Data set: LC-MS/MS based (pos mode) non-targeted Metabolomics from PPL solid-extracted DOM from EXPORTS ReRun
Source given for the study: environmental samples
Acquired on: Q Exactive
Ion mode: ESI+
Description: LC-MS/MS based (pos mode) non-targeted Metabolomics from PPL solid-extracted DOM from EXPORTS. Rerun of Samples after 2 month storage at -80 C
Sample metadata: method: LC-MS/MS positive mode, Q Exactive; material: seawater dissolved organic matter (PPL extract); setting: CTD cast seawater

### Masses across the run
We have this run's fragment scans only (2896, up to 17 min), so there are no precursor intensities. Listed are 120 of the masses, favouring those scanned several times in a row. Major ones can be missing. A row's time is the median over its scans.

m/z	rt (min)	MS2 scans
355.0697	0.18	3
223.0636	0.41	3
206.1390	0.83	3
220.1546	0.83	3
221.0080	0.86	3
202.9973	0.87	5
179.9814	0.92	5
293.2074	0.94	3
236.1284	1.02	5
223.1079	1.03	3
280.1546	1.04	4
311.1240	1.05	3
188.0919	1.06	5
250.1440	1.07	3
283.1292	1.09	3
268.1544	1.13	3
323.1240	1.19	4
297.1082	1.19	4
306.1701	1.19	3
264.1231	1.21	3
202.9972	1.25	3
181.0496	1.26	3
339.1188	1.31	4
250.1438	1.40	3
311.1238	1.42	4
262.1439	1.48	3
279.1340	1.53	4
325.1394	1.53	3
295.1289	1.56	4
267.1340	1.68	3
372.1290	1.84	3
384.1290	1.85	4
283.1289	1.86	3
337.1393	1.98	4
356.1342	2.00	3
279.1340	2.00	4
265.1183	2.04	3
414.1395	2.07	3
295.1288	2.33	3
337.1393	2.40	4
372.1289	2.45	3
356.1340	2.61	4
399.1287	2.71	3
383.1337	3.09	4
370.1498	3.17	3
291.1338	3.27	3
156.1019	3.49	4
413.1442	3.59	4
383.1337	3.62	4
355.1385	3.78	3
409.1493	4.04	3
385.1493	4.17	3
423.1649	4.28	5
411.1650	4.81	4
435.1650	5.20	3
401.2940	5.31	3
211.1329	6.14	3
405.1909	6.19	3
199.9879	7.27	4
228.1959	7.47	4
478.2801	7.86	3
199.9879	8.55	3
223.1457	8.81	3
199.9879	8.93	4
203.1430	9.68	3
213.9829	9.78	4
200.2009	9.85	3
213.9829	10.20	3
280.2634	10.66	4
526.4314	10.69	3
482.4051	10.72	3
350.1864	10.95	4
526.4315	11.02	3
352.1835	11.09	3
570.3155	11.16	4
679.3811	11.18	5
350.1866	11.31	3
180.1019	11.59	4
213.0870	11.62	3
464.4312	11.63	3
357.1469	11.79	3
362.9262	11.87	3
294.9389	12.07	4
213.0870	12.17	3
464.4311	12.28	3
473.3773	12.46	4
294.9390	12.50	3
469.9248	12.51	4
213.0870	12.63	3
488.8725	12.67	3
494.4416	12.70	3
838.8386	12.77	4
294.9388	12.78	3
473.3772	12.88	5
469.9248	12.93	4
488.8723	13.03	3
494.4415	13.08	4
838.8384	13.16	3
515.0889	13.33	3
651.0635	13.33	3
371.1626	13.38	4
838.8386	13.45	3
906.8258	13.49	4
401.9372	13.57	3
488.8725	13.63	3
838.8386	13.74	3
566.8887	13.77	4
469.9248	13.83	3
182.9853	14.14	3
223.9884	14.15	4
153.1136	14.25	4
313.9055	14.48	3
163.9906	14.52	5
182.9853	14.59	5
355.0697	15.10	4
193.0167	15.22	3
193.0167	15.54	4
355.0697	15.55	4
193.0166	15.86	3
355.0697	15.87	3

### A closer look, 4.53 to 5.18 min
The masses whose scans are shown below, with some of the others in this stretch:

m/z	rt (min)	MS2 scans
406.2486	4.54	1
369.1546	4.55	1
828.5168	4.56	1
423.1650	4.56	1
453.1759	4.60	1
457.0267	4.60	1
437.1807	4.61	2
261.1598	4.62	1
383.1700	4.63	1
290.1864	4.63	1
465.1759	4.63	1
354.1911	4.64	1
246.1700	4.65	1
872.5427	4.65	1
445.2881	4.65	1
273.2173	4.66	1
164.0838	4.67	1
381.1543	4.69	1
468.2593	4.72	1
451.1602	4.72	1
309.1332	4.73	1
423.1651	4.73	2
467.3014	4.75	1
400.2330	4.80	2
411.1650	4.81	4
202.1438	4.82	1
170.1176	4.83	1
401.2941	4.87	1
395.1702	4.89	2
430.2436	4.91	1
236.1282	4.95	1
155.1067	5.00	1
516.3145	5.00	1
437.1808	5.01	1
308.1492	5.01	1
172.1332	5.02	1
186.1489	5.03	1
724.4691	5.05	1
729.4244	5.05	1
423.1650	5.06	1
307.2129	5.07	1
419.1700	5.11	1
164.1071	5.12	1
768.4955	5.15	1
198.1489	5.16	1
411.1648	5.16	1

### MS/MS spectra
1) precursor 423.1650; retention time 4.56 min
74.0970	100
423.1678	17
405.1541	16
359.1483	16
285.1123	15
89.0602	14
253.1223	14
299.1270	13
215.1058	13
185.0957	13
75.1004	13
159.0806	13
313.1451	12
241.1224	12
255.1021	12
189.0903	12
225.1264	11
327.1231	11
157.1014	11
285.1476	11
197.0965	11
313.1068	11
Ion formula probably C21H27O9+.

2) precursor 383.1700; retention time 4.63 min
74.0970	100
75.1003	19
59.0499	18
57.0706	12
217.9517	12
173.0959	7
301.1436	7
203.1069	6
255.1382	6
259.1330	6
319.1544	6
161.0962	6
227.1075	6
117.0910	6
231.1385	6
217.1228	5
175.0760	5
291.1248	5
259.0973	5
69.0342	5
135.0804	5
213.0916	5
Ion formula probably C19H27O8+. A better scan would help confirm this. Some main peaks are unassigned, so the spectrum may be mixed.

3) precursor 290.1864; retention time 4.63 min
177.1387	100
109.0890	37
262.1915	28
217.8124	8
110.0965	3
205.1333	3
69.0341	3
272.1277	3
Ion formula probably C16H24N3O2+.
Assigned peaks:
262.1915: C15H24N3O+ loss of CO
177.1387: C11H17N2+

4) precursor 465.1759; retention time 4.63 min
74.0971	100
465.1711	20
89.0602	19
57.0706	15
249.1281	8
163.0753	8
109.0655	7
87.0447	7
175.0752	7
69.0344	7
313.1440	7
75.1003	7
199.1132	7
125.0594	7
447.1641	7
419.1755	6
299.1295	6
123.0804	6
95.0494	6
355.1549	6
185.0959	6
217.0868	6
Ion formula probably C23H29O10+. Some main peaks are unassigned, so the spectrum may be mixed.

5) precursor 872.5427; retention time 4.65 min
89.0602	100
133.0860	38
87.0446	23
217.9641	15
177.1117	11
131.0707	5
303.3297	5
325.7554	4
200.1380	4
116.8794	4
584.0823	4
Likely OCCOCCOCCOCCOCCOCCOCCOCCOCCOCCOCCOCCOCCOCCOCCOCCOCCOCCOCCO (C38H78O20, [M+NH4]+). Class: Organooxygen compounds.
Structure candidates for C38H78O20 [M+NH4]+, most likely first:
0.72 OCCOCCOCCOCCOCCOCCOCCOCCOCCOCCOCCOCCOCCOCCOCCOCCOCCOCCOCCO
0.28 not listed
Assigned peaks:
177.1117: C8H17O4+ from *CCOCCOCCOCCO
133.0860: C6H13O3+ from *CCOCCOCCO
131.0707: C6H11O3+
89.0602: C4H9O2+ from *CCOCCO
87.0446: C4H7O2+

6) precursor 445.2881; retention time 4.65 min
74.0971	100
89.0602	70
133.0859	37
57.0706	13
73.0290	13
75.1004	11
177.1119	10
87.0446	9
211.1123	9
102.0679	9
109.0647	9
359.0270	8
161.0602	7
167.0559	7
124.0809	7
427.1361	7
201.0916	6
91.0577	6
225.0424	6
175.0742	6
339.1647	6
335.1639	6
By mass alone: 133.0859 C6H13O3+, 109.0647 C7H9O+, 89.0602 C4H9O2+, 87.0446 C4H7O2+, 74.0971 C4H12N+, 73.0290 C3H5O2+.

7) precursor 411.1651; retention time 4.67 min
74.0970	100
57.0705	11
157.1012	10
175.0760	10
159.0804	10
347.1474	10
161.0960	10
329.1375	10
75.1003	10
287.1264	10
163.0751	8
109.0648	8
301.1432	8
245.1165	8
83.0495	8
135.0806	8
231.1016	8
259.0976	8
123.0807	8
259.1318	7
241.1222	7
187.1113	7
C20H27O9+; most likely C20H26O9 as [M+H]+. No structure assigned. Some main peaks are unassigned, so the spectrum may be mixed.

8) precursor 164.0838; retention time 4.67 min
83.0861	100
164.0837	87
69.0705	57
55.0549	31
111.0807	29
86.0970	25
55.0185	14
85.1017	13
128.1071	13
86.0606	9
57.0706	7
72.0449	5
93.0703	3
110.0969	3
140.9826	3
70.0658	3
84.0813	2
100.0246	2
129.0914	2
Neutral losses: HCl to 128.1071. By mass alone: 128.1071 C7H14NO+, 111.0807 C7H11O+, 86.0970 C5H12N+, 86.0606 C4H8NO+, 85.1017 C6H13+, 83.0861 C6H11+, 69.0705 C5H9+.

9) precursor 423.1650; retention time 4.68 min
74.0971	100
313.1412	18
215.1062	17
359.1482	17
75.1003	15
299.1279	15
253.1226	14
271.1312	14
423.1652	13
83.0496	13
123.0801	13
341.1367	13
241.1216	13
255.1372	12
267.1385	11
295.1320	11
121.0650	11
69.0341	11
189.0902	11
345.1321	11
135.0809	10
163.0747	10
Ion formula C21H27O9+; adduct and structure open. A better scan would help confirm this.

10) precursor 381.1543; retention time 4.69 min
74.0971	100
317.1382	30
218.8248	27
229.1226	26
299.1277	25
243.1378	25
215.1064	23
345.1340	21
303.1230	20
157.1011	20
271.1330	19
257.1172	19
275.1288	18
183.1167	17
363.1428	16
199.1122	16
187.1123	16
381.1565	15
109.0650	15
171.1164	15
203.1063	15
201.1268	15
C19H25O8+; most likely C19H24O8 as [M+H]+. No structure assigned.
Assigned peaks:
381.1565: C19H25O8+ precursor
345.1340: C19H21O6+ loss of 2 H2O
303.1230: C17H19O5+ loss of C2H6O3
299.1277: C18H19O4+
275.1288: C16H19O4+
271.1330: C17H19O3+
257.1172: C16H17O3+
243.1378: C16H19O2+
229.1226: C15H17O2+
215.1064: C14H15O2+
203.1063: C13H15O2+
199.1122: C14H15O+
187.1123: C13H15O+
183.1167: C14H15+
171.1164: C13H15+
157.1011: C12H13+
109.0650: C7H9O+

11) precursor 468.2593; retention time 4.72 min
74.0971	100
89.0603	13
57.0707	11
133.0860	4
Candidate ion formulas, none certain: C24H38NO8+, score 0.70. Assuming C24H38NO8+: fragment formulas: 133.0860 C6H13O3+, 89.0603 C4H9O2+, 57.0707 C4H9+.

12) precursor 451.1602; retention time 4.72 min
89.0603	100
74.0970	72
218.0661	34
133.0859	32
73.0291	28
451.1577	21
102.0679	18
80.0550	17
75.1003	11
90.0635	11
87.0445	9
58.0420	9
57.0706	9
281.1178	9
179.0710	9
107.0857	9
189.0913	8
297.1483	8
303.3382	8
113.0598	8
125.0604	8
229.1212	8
By mass alone: 133.0859 C6H13O3+, 125.0604 C7H9O2+, 113.0598 C6H9O2+, 107.0857 C8H11+, 89.0603 C4H9O2+, 87.0445 C4H7O2+, 74.0970 C4H12N+.

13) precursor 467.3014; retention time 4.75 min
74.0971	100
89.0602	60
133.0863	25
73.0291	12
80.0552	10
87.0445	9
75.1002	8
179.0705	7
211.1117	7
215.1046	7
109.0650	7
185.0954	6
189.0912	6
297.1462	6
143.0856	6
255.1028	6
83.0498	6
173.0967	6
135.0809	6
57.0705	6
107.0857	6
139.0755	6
By mass alone: 143.0856 C11H11+, 135.0809 C9H11O+, 133.0863 C6H13O3+, 109.0650 C7H9O+, 107.0857 C8H11+, 89.0602 C4H9O2+, 87.0445 C4H7O2+, 83.0498 C5H7O+, 74.0971 C4H12N+, 57.0705 C4H9+.

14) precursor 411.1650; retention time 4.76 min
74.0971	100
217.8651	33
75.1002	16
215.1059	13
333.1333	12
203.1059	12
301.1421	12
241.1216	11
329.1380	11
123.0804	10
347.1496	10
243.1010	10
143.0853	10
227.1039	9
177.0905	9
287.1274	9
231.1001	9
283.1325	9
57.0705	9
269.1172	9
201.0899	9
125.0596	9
Ion formula C20H27O9+; adduct and structure open. A better scan would help confirm this. Some main peaks are unassigned, so the spectrum may be mixed.

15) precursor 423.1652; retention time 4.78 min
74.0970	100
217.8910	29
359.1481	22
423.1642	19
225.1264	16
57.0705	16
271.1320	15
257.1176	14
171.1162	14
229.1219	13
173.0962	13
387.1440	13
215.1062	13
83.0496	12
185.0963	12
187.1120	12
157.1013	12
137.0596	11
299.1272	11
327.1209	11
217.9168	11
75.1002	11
Ion formula probably C21H27O9+.

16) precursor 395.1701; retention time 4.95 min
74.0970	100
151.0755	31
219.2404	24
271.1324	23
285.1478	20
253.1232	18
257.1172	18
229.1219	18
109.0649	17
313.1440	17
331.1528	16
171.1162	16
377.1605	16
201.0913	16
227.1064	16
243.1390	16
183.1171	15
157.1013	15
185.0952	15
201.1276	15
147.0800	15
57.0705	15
C20H27O8+; most likely C20H26O8 as [M+H]+. No structure assigned.
Structure candidates for C20H26O8 [M+H]+, most likely first:
0.10 Glaucarubolone, CC1=CC(=O)C(O)C2(C)C1CC1OC(=O)C(O)C3C(C)C(O)C4(O)OCC13C42
0.04 CC1COC2C1C13OC4OC(=O)CC45C(C(C)(C)C)C(O)C(OC1=O)C35C2O
0.03 CC1COC2C(O)C34C5CC(C(C)(C)C)C36CC(=O)OC6OC4(C(=O)O5)C12O
0.83 not listed
Assigned peaks:
377.1605: C20H25O7+ loss of H2O
313.1440: C19H21O4+
257.1172: C16H17O3+
253.1232: C17H17O2+
243.1390: C16H19O2+
227.1064: C15H15O2+
201.1276: C14H17O+
201.0913: C13H13O2+
183.1171: C14H15+
157.1013: C12H13+
151.0755: C9H11O2+
147.0800: C10H11O+
109.0649: C7H9O+
57.0705: C4H9+

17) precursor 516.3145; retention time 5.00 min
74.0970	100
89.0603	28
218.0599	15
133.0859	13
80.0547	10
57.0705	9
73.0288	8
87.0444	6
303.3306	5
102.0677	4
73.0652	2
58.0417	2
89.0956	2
By mass alone: 133.0859 C6H13O3+, 89.0603 C4H9O2+, 87.0444 C4H7O2+, 74.0970 C4H12N+, 73.0288 C3H5O2+.

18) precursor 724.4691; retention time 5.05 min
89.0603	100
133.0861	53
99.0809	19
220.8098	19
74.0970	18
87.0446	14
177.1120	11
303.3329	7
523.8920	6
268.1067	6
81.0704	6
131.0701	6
Ion formula probably C32H70NO16+.
Structure candidates for C32H66O16 [M+NH4]+, most likely first:
0.11 OCCOCCOCCOCCOCCOCCOCCOCCCCOCCOCCOCCOCCOCCOCCOCCO (in silico)
0.04 CCOCCOCCOCCOCCOCCOCCOCCOCCOCCOCCOCCOCCOCCOCCOCCO
0.85 not listed
Assigned peaks:
177.1120: C8H17O4+
133.0861: C6H13O3+
131.0701: C6H11O3+
99.0809: C6H11O+
89.0603: C4H9O2+
87.0446: C4H7O2+
81.0704: C6H9+

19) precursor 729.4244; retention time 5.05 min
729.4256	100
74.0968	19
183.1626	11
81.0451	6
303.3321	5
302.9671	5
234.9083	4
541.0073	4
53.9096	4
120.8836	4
By mass alone: 81.0451 C4H5N2+, 74.0968 C4H12N+.

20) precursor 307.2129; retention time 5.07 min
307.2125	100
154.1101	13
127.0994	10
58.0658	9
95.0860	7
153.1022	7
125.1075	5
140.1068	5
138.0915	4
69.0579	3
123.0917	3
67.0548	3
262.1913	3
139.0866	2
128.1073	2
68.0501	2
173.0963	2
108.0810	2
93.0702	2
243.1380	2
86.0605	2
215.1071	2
The ion at 154.1101 would be the monomer if this is a proton-bound dimer. Neutral losses: CH3NO to 262.1913. By mass alone: 153.1022 C8H13N2O+, 139.0866 C7H11N2O+, 138.0915 C8H12NO+, 128.1073 C7H14NO+, 125.1075 C7H13N2+, 123.0917 C7H11N2+, 108.0810 C7H10N+, 95.0860 C7H11+, 93.0702 C7H9+, 86.0605 C4H8NO+, 68.0501 C4H6N+, 67.0548 C5H7+.

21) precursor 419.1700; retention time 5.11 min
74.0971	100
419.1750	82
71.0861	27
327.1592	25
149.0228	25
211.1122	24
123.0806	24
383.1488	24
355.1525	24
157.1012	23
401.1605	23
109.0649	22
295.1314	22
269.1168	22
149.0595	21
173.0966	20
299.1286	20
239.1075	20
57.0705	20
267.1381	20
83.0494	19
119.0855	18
C22H27O8+; most likely C22H26O8 as [M+H]+. No structure assigned.
Assigned peaks:
419.1750: C22H27O8+ precursor
401.1605: C22H25O7+ loss of H2O
327.1592: C20H23O4+ loss of C2H4O4
299.1286: C18H19O4+
267.1381: C18H19O2+
239.1075: C16H15O2+
211.1122: C15H15O+
173.0966: C12H13O+
157.1012: C12H13+
149.0595: C9H9O2+
149.0228: C8H5O3+
123.0806: C8H11O+
119.0855: C9H11+
109.0649: C7H9O+
83.0494: C5H7O+
71.0861: C5H11+
57.0705: C4H9+

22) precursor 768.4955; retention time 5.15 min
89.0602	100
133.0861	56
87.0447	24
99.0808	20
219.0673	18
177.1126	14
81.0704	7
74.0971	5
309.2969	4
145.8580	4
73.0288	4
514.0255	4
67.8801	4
C34H74NO17+; most likely C34H70O17 as [M+NH4]+. No structure assigned. Class: Organooxygen compounds.
Structure candidates for C34H70O17 [M+NH4]+, most likely first:
0.07 CCC(CO)(COCCOCCOCCOCCOCCOCCOCCO)COCCOCCOCCOCCOCCOCCOCCO (in silico)
0.04 CCC(COCCOCCOCCOCCO)(COCCOCCOCCOCCOCCO)COCCOCCOCCOCCOCCO (in silico)
0.89 not listed
Assigned peaks:
177.1126: C8H17O4+
133.0861: C6H13O3+
99.0808: C6H11O+
89.0602: C4H9O2+
87.0447: C4H7O2+
81.0704: C6H9+

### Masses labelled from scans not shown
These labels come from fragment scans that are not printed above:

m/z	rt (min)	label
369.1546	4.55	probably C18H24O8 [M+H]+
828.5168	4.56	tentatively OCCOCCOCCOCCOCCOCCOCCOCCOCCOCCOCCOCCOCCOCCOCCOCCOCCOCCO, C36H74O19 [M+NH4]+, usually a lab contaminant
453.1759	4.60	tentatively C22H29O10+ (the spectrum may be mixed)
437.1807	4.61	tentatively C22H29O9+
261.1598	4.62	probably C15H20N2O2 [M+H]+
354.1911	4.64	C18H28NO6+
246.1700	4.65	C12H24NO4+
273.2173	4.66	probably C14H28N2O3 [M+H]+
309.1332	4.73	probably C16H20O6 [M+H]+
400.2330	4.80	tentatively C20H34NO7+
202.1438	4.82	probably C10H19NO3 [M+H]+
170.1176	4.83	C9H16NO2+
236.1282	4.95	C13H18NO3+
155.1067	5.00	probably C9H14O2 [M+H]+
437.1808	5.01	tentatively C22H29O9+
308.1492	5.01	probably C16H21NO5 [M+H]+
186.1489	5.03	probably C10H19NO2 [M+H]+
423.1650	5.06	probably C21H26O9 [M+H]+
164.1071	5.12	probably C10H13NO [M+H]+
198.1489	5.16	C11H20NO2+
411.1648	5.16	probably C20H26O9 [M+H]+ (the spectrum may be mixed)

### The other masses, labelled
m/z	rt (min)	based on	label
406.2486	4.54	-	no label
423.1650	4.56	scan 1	tentatively C21H27O9+
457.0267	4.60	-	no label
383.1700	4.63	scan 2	tentatively C19H27O8+ (the spectrum may be mixed)
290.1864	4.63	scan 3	tentatively C16H24N3O2+
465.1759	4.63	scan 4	tentatively C23H29O10+ (the spectrum may be mixed)
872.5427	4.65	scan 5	likely OCCOCCOCCOCCOCCOCCOCCOCCOCCOCCOCCOCCOCCOCCOCCOCCOCCOCCOCCO, C38H78O20 [M+NH4]+, usually a lab contaminant
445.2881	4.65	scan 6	no label
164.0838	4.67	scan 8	no label
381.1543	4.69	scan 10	probably C19H24O8 [M+H]+
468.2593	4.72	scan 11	no label
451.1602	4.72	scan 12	no label
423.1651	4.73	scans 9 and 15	probably C21H27O9+
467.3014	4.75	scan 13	no label
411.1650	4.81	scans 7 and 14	probably C20H26O9 [M+H]+ (the spectrum may be mixed)
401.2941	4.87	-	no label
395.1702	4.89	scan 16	probably C20H26O8 [M+H]+
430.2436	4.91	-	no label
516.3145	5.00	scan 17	no label
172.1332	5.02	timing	probably [M+NH4]+ of the molecule that gives 155.1067 (C9H14O2)
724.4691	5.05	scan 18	tentatively C32H70NO16+
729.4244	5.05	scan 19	no label
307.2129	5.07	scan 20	no label
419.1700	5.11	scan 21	probably C22H26O8 [M+H]+
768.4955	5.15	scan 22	probably C34H70O17 [M+NH4]+

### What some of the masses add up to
- At 5.00 min, 2 masses probably come from one molecule, C9H14O2: 155.1067 [M+H]+ and 172.1332 [M+NH4]+.